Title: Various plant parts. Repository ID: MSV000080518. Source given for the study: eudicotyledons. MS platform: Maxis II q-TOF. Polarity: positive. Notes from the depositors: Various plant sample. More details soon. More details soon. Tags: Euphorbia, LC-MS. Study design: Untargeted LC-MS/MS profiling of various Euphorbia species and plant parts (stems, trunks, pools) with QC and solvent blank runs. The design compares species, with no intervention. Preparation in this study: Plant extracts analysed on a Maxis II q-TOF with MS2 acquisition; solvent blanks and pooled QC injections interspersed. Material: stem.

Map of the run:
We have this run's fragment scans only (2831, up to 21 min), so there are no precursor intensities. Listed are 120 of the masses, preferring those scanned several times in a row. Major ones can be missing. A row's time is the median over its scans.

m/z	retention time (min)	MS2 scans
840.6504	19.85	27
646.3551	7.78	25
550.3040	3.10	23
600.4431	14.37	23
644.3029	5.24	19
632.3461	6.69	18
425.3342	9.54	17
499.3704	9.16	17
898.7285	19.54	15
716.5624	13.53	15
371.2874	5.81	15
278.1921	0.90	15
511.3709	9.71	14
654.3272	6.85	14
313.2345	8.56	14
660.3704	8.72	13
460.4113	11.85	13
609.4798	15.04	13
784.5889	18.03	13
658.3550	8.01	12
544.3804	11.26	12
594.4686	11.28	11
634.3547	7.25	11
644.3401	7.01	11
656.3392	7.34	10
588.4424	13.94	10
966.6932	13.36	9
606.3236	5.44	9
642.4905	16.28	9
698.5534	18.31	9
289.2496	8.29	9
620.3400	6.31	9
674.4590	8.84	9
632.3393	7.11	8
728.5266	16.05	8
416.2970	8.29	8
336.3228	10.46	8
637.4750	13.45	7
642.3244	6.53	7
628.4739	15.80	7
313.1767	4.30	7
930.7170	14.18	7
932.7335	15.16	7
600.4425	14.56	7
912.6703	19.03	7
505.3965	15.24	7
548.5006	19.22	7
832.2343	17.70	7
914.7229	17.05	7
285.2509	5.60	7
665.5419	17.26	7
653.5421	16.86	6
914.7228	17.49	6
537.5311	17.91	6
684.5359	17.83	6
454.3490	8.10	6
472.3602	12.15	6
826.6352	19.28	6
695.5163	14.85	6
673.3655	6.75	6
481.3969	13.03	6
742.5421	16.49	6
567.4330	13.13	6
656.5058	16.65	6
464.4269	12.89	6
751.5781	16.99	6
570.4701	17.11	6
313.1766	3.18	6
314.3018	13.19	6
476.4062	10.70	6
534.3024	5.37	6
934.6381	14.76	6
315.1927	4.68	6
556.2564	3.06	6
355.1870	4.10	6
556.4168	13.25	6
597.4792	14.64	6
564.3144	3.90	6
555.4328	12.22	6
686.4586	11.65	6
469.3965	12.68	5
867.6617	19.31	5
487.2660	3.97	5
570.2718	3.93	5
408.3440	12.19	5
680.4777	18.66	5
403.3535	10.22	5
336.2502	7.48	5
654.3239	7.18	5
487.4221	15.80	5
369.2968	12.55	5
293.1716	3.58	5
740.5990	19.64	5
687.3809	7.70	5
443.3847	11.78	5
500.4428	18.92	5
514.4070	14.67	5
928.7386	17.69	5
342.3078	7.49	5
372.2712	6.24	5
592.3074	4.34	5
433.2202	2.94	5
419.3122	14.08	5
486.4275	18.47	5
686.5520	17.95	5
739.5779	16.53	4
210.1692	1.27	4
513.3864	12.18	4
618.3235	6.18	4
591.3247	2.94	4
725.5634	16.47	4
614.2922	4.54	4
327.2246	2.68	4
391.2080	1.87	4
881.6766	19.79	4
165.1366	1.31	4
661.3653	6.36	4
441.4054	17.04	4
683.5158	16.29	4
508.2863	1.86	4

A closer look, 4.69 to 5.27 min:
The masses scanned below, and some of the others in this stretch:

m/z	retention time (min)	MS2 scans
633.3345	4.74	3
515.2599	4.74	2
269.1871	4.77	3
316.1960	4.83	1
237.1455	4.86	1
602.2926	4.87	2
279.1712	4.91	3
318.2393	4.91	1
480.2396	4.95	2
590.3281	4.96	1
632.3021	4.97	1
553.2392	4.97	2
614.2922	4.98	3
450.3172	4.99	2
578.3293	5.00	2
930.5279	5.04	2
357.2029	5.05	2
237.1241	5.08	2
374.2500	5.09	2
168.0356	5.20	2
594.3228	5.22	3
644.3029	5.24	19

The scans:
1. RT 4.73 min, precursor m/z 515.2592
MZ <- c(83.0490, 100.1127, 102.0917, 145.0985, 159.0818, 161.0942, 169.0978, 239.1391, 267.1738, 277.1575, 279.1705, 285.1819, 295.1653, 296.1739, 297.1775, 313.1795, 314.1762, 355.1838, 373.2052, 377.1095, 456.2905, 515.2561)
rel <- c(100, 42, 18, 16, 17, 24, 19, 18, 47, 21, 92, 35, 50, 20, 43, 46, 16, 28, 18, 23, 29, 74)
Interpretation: Small ions: 100.1127 C6H14N+.

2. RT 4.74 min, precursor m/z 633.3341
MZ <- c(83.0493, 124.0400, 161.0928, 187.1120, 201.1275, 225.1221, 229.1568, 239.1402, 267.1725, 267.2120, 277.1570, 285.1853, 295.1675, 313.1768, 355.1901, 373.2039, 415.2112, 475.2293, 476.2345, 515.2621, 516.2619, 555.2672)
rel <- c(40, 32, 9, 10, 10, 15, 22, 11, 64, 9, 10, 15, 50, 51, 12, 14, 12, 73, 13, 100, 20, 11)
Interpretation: Ion formula probably C33H49N2O10+. Another ion of the same compound would help confirm this. Confidence 0.61.
Peaks:
  m/z 83.0493 C5H7O+
  m/z 124.0400 C6H6NO2+
  m/z 161.0928 C6H13N2O3+
  m/z 187.1120 C13H15O+
  m/z 201.1275 C14H17O+
  m/z 225.1221 C11H17N2O3+
  m/z 267.2120 C20H27+
  m/z 285.1853 C19H25O2+
  m/z 355.1901 C22H27O4+
  m/z 516.2619 C28H38NO8+
  m/z 555.2672 C30H39N2O8+

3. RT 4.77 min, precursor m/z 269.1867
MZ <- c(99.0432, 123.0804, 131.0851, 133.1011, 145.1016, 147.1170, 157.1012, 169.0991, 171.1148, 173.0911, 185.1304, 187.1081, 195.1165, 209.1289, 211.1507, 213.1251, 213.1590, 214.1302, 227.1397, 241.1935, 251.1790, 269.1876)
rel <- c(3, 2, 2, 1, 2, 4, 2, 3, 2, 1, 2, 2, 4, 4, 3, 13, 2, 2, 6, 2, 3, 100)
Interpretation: Ion formula probably C19H25O+. Confidence 0.68.
Peaks:
  m/z 123.0804 C8H11O+
  m/z 131.0851 C10H11+
  m/z 133.1011 C10H13+
  m/z 145.1016 C11H13+
  m/z 147.1170 C11H15+
  m/z 157.1012 C12H13+
  m/z 169.0991 C13H13+
  m/z 171.1148 C13H15+ (C6H10O lost)
  m/z 185.1304 C14H17+ (C5H8O lost)
  m/z 195.1165 C15H15+ (C4H10O lost)
  m/z 213.1251 C15H17O+ (C4H8 lost)
  m/z 241.1935 C18H25+ (CO lost)
  m/z 251.1790 C19H23+ (H2O lost)
  m/z 269.1876 precursor

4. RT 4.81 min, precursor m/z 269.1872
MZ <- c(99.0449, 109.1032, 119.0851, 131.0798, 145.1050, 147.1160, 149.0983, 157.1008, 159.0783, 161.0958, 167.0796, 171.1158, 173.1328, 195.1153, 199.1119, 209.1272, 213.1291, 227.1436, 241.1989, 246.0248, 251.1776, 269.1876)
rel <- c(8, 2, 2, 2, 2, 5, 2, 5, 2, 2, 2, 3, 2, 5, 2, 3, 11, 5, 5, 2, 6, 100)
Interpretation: Neutral losses: H2O to 251.1776. Small ions: 131.0798 C5H11N2O2+.

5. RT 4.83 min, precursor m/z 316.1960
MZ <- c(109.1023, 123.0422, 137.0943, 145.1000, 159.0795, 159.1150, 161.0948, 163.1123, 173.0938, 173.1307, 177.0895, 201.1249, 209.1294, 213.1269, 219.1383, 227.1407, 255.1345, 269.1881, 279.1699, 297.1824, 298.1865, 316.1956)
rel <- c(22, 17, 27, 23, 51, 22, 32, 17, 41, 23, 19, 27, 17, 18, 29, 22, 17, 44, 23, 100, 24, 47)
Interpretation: Ion formula probably C16H30NO3S+. The call may need more than this one scan. Confidence 0.59.
Peaks:
  m/z 109.1023 C8H13+
  m/z 123.0422 C7H7O2+
  m/z 137.0943 C9H13O+
  m/z 145.1000 C11H13+
  m/z 159.0795 C11H11O+
  m/z 159.1150 C12H15+
  m/z 161.0948 C11H13O+
  m/z 163.1123 C11H15O+
  m/z 173.0938 C12H13O+
  m/z 173.1307 C13H17+
  m/z 201.1249 C14H17O+
  m/z 316.1956 precursor

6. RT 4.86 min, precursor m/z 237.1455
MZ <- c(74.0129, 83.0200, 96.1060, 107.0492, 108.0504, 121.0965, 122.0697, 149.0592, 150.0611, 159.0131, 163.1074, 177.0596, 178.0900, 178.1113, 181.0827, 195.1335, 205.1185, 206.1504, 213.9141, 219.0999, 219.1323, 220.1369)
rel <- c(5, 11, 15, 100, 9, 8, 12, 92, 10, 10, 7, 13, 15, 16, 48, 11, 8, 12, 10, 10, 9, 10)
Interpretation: Ion formula probably C14H21O3+. This scan alone may not settle the call.

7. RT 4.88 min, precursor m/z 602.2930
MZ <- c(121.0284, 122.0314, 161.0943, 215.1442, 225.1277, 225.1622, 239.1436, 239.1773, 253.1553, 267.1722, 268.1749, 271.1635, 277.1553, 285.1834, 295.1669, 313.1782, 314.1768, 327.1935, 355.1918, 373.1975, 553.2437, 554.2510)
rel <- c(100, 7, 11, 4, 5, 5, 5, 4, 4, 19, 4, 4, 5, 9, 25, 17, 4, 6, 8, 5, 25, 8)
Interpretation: Ion formula probably C32H44NO10+. Another ion of the same compound would help confirm this. Confidence 0.67.
Peaks:
  m/z 121.0284 C7H5O2+
  m/z 161.0943 C11H13O+
  m/z 215.1442 C15H19O+
  m/z 225.1277 C16H17O+
  m/z 225.1622 C17H21+
  m/z 239.1436 C17H19O+
  m/z 267.1722 C19H23O+
  m/z 277.1553 C20H21O+
  m/z 285.1834 C19H25O2+
  m/z 295.1669 C20H23O2+
  m/z 313.1782 C20H25O3+
  m/z 327.1935 C21H27O3+
  m/z 373.1975 C22H29O5+
  m/z 553.2437 C31H37O9+

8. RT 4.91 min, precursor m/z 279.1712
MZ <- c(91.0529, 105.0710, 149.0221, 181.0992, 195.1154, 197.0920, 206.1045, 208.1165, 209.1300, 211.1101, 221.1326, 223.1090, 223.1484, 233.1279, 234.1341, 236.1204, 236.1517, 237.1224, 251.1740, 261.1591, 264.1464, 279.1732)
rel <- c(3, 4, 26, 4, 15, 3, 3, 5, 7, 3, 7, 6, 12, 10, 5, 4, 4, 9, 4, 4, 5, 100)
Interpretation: Ion formula C20H23O+; adduct and structure open. Possibly formed in the source.

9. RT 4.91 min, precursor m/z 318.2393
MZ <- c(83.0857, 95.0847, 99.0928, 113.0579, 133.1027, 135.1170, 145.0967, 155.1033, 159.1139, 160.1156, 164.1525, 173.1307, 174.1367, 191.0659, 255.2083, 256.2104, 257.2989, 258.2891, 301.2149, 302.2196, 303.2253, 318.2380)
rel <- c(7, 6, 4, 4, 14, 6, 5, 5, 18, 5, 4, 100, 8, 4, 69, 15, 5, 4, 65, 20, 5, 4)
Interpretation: Neutral losses: NH3 to 301.2149. Formula candidates: C15H32N3O4+ 0.72; C20H32NO2+ 0.24. If right, neutral C15H31N3O4, [M+H]+. If C15H32N3O4+: assigned ions: 301.2149 C15H29N2O4+, 255.2083 C14H27N2O2+, 173.1307 C13H17+, 159.1139 C7H15N2O2+, 145.0967 C6H13N2O2+, 135.1170 C10H15+, 133.1027 C10H13+, 99.0928 C5H11N2+, 95.0847 C7H11+, 83.0857 C6H11+.

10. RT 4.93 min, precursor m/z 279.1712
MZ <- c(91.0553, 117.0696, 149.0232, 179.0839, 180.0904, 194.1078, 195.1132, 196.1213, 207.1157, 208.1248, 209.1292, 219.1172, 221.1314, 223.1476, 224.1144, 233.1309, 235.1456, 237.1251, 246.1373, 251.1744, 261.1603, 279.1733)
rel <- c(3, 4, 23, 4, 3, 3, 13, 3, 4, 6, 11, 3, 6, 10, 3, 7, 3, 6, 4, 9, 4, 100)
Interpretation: Ion formula C20H23O+; adduct and structure open. Possibly formed in the source.

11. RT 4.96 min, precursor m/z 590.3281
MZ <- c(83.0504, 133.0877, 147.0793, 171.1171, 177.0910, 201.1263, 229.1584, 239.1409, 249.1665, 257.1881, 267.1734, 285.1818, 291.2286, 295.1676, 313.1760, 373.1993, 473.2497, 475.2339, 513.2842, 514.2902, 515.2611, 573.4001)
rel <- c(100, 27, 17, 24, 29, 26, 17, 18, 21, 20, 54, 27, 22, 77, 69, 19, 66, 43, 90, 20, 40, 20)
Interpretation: Ion formula probably C32H48NO9+. Confidence 0.54.
Peaks:
  m/z 83.0504 C5H7O+
  m/z 147.0793 C10H11O+
  m/z 171.1171 C13H15+
  m/z 177.0910 C11H13O2+
  m/z 201.1263 C14H17O+
  m/z 229.1584 C16H21O+
  m/z 239.1409 C17H19O+
  m/z 249.1665 C12H25O5+
  m/z 257.1881 C18H25O+
  m/z 267.1734 C19H23O+
  m/z 285.1818 C19H25O2+
  m/z 291.2286 C19H31O2+
  m/z 295.1676 C20H23O2+
  m/z 313.1760 C20H25O3+
  m/z 373.1993 C22H29O5+
  m/z 473.2497 C27H37O7+
  m/z 475.2339 C26H35O8+
  m/z 513.2842 C30H41O7+ (C2H7NO2 lost)
  m/z 515.2611 C29H39O8+ (C3H9NO lost)

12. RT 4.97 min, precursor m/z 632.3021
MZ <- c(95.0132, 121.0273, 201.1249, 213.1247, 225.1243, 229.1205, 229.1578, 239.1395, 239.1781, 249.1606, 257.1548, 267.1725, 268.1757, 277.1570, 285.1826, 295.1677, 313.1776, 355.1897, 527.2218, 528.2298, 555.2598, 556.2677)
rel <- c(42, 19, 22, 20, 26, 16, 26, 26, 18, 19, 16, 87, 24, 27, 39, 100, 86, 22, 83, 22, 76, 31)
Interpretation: Ion formula probably C33H46NO11+. This scan alone may not settle the call. Confidence 0.72.
Peaks:
  m/z 95.0132 C5H3O2+
  m/z 121.0273 C7H5O2+
  m/z 201.1249 C14H17O+
  m/z 213.1247 C15H17O+
  m/z 225.1243 C16H17O+
  m/z 229.1205 C15H17O2+
  m/z 229.1578 C16H21O+
  m/z 239.1781 C18H23+
  m/z 249.1606 C19H21+
  m/z 257.1548 C17H21O2+
  m/z 267.1725 C19H23O+
  m/z 277.1570 C20H21O+
  m/z 285.1826 C19H25O2+
  m/z 295.1677 C20H23O2+
  m/z 313.1776 C20H25O3+
  m/z 355.1897 C22H27O4+
  m/z 527.2218 C29H35O9+
  m/z 555.2598 C31H39O9+ (C2H7NO2 lost)

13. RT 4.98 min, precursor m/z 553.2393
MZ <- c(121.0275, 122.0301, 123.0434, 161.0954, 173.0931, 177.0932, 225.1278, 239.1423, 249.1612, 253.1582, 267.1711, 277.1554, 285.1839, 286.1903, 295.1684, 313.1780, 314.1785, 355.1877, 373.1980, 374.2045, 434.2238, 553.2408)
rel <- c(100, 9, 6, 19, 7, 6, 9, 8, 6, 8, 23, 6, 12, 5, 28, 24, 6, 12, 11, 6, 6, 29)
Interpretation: Ion formula probably C29H38NaO9+. Another ion of the same compound would help confirm this. Confidence 0.71.
Peaks:
  m/z 123.0434 C7H7O2+
  m/z 161.0954 C11H13O+
  m/z 173.0931 C10H14NaO+
  m/z 225.1278 C16H17O+
  m/z 553.2408 precursor

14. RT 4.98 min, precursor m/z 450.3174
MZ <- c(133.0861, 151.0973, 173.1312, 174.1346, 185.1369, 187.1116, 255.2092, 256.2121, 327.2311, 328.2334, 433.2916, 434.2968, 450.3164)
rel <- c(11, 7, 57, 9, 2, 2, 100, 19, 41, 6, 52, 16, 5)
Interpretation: Tentatively CC(C)c1ccc2c(c1)CCC1C(C)(C(=O)OCCOCCOCCO)CCCC21C (C26H40O5, [M+NH4]+). Confidence 0.64.
Candidates for C26H40O5 [M+NH4]+, with the chance of each:
  CC(C)c1ccc2c(c1)CCC1C(C)(C(=O)OCCOCCOCCO)CCCC21C, p=0.64
  something else, p=0.36
Peaks:
  m/z 151.0973 C6H15O4+
  m/z 173.1312 C13H17+
  m/z 255.2092 C19H27+
  m/z 433.2916 C26H41O5+ (NH3 lost)
  m/z 450.3164 precursor

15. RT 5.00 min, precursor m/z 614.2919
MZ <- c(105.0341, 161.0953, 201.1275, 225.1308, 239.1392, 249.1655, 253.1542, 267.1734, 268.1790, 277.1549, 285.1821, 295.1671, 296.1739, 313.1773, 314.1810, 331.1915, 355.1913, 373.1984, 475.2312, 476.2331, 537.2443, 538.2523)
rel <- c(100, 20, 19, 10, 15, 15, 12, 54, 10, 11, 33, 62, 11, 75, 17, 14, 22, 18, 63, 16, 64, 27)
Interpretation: Likely formula C33H40O10 ([M+NH4]+, ion C33H44NO10+). Confidence 1.00. Class: Prenol lipids.
Peaks:
  m/z 105.0341 C7H5O+
  m/z 161.0953 C11H13O+
  m/z 201.1275 C14H17O+
  m/z 225.1308 C9H21O6+
  m/z 249.1655 C19H21+
  m/z 267.1734 C19H23O+
  m/z 277.1549 C20H21O+
  m/z 285.1821 C19H25O2+
  m/z 295.1671 C20H23O2+
  m/z 313.1773 C20H25O3+
  m/z 331.1915 C20H27O4+
  m/z 355.1913 C22H27O4+
  m/z 373.1984 C22H29O5+
  m/z 475.2312 C26H35O8+
  m/z 537.2443 C31H37O8+ (C2H7NO2 lost)

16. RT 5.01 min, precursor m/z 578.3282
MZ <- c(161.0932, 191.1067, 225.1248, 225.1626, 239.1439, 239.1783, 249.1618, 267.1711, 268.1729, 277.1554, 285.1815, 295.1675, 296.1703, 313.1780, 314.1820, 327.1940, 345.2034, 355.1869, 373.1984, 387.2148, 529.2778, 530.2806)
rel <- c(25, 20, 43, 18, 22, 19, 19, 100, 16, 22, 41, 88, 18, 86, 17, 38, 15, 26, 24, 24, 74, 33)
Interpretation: Likely formula C31H44O9 ([M+NH4]+, ion C31H48NO9+). Confidence 0.97. Class: Prenol lipids.
Peaks:
  m/z 191.1067 C12H15O2+
  m/z 225.1248 C16H17O+
  m/z 225.1626 C17H21+
  m/z 239.1439 C17H19O+
  m/z 239.1783 C18H23+
  m/z 249.1618 C19H21+
  m/z 267.1711 C19H23O+
  m/z 277.1554 C20H21O+
  m/z 285.1815 C19H25O2+
  m/z 295.1675 C20H23O2+
  m/z 313.1780 C20H25O3+
  m/z 327.1940 C21H27O3+
  m/z 345.2034 C21H29O4+
  m/z 355.1869 C22H27O4+
  m/z 373.1984 C22H29O5+
  m/z 387.2148 C23H31O5+
  m/z 529.2778 C30H41O8+

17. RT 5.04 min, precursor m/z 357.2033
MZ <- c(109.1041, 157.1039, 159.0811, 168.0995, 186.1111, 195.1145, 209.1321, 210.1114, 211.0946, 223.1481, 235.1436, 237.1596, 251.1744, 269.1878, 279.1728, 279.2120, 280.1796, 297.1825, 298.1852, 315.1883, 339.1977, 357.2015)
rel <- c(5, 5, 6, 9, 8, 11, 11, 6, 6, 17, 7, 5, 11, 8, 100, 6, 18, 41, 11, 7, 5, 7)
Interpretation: Ion formula probably C22H29O4+. Possibly formed in the source. Confidence 0.60.
Peaks:
  m/z 159.0811 C11H11O+
  m/z 195.1145 C15H15+
  m/z 209.1321 C16H17+
  m/z 211.0946 C11H15O4+
  m/z 223.1481 C17H19+
  m/z 269.1878 C19H25O+ (C3H4O3 lost)
  m/z 279.1728 C20H23O+ (C2H6O3 lost)
  m/z 279.2120 C21H27+ (CH2O4 lost)
  m/z 297.1825 C20H25O2+ (C2H4O2 lost)
  m/z 339.1977 C22H27O3+ (H2O lost)
  m/z 357.2015 precursor

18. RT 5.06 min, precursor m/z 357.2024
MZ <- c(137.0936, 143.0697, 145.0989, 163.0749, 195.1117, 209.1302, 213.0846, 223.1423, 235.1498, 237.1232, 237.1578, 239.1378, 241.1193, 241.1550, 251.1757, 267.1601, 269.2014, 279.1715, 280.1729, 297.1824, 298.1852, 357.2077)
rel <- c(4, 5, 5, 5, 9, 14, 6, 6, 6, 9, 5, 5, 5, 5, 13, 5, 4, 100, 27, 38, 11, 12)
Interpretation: Ion formula probably C22H29O4+. This scan alone may not settle the call. Confidence 0.86.
Peaks:
  m/z 143.0697 C7H11O3+
  m/z 163.0749 C10H11O2+
  m/z 209.1302 C16H17+
  m/z 235.1498 C18H19+
  m/z 241.1193 C16H17O2+
  m/z 267.1601 C15H23O4+ (C7H6 lost)
  m/z 279.1715 C20H23O+ (C2H6O3 lost)
  m/z 297.1824 C20H25O2+ (C2H4O2 lost)
  m/z 357.2077 precursor

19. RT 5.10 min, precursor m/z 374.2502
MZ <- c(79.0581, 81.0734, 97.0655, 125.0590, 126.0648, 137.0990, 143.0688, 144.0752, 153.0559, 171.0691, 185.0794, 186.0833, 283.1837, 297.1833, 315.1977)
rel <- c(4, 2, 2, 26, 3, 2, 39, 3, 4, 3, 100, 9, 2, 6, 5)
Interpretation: Likely formula C19H32O6 ([M+NH4]+, ion C19H36NO6+). Confidence 0.83.
Peaks:
  m/z 125.0590 C7H9O2+
  m/z 143.0688 C7H11O3+
  m/z 185.0794 C9H13O4+

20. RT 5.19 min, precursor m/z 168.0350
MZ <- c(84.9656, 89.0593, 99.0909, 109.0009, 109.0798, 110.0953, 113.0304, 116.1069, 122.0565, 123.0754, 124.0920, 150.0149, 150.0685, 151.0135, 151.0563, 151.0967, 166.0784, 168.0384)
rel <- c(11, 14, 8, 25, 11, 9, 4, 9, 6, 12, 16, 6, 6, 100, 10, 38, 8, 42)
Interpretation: Unassigned.

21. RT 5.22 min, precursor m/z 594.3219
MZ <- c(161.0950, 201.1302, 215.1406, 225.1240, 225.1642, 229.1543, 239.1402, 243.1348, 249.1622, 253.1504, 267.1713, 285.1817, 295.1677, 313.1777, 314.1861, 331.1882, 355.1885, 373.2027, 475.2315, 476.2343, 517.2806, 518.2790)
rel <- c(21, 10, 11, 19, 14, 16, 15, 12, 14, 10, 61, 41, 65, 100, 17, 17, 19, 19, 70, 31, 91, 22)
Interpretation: Ion formula C31H48NO10+; adduct and structure open. Confidence 1.00. Class: Prenol lipids.
Peaks:
  m/z 161.0950 C11H13O+
  m/z 215.1406 C15H19O+
  m/z 225.1642 C17H21+
  m/z 239.1402 C17H19O+
  m/z 243.1348 C16H19O2+
  m/z 249.1622 C19H21+
  m/z 267.1713 C19H23O+
  m/z 285.1817 C19H25O2+
  m/z 295.1677 C20H23O2+
  m/z 313.1777 C20H25O3+
  m/z 331.1882 C20H27O4+
  m/z 355.1885 C22H27O4+
  m/z 475.2315 C26H35O8+
  m/z 517.2806 C29H41O8+ (C2H7NO2 lost)
  m/z 518.2790 C28H40NO8+ (C3H8O2 lost)

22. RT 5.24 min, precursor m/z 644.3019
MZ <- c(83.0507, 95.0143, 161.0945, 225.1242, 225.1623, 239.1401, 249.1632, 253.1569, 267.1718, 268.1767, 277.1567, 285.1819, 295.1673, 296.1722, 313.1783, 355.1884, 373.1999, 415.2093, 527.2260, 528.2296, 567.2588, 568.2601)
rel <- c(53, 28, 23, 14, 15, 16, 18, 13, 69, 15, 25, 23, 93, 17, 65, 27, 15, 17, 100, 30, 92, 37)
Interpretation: Likely formula C34H42O11 ([M+NH4]+, ion C34H46NO11+). Confidence 0.91. Class: Prenol lipids.
Peaks:
  m/z 83.0507 C5H7O+
  m/z 95.0143 C5H3O2+
  m/z 161.0945 C11H13O+
  m/z 225.1623 C17H21+
  m/z 239.1401 C17H19O+
  m/z 249.1632 C19H21+
  m/z 253.1569 C18H21O+
  m/z 267.1718 C19H23O+
  m/z 277.1567 C20H21O+
  m/z 285.1819 C19H25O2+
  m/z 295.1673 C20H23O2+
  m/z 313.1783 C20H25O3+
  m/z 355.1884 C22H27O4+
  m/z 373.1999 C22H29O5+
  m/z 415.2093 C24H31O6+
  m/z 527.2260 C29H35O9+
  m/z 567.2588 C32H39O9+ (C2H7NO2 lost)

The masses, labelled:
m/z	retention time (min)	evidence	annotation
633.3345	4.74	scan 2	tentatively C33H49N2O10+
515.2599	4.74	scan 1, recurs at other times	no label (perhaps background, or a peak's tail)
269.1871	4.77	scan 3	tentatively C19H25O+
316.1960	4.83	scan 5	tentatively C16H30NO3S+
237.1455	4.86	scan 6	tentatively C14H21O3+
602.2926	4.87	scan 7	tentatively C32H44NO10+
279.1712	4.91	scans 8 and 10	probably C20H23O+
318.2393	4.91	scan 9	no label
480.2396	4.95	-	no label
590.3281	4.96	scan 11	tentatively C32H48NO9+
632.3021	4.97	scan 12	tentatively C33H46NO11+
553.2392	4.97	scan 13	tentatively C29H38NaO9+
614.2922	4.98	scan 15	probably C33H40O10 [M+NH4]+
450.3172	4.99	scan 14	tentatively CC(C)c1ccc2c(c1)CCC1C(C)(C(=O)OCCOCCOCCO)CCCC21C, C26H40O5 [M+NH4]+, usually a lab contaminant
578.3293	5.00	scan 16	probably C31H44O9 [M+NH4]+
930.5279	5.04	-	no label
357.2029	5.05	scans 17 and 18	tentatively C22H29O4+
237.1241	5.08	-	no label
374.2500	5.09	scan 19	probably C19H32O6 [M+NH4]+
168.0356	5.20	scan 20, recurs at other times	no label (perhaps background, or a peak's tail)
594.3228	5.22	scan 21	C31H48NO10+
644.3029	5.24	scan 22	probably C34H42O11 [M+NH4]+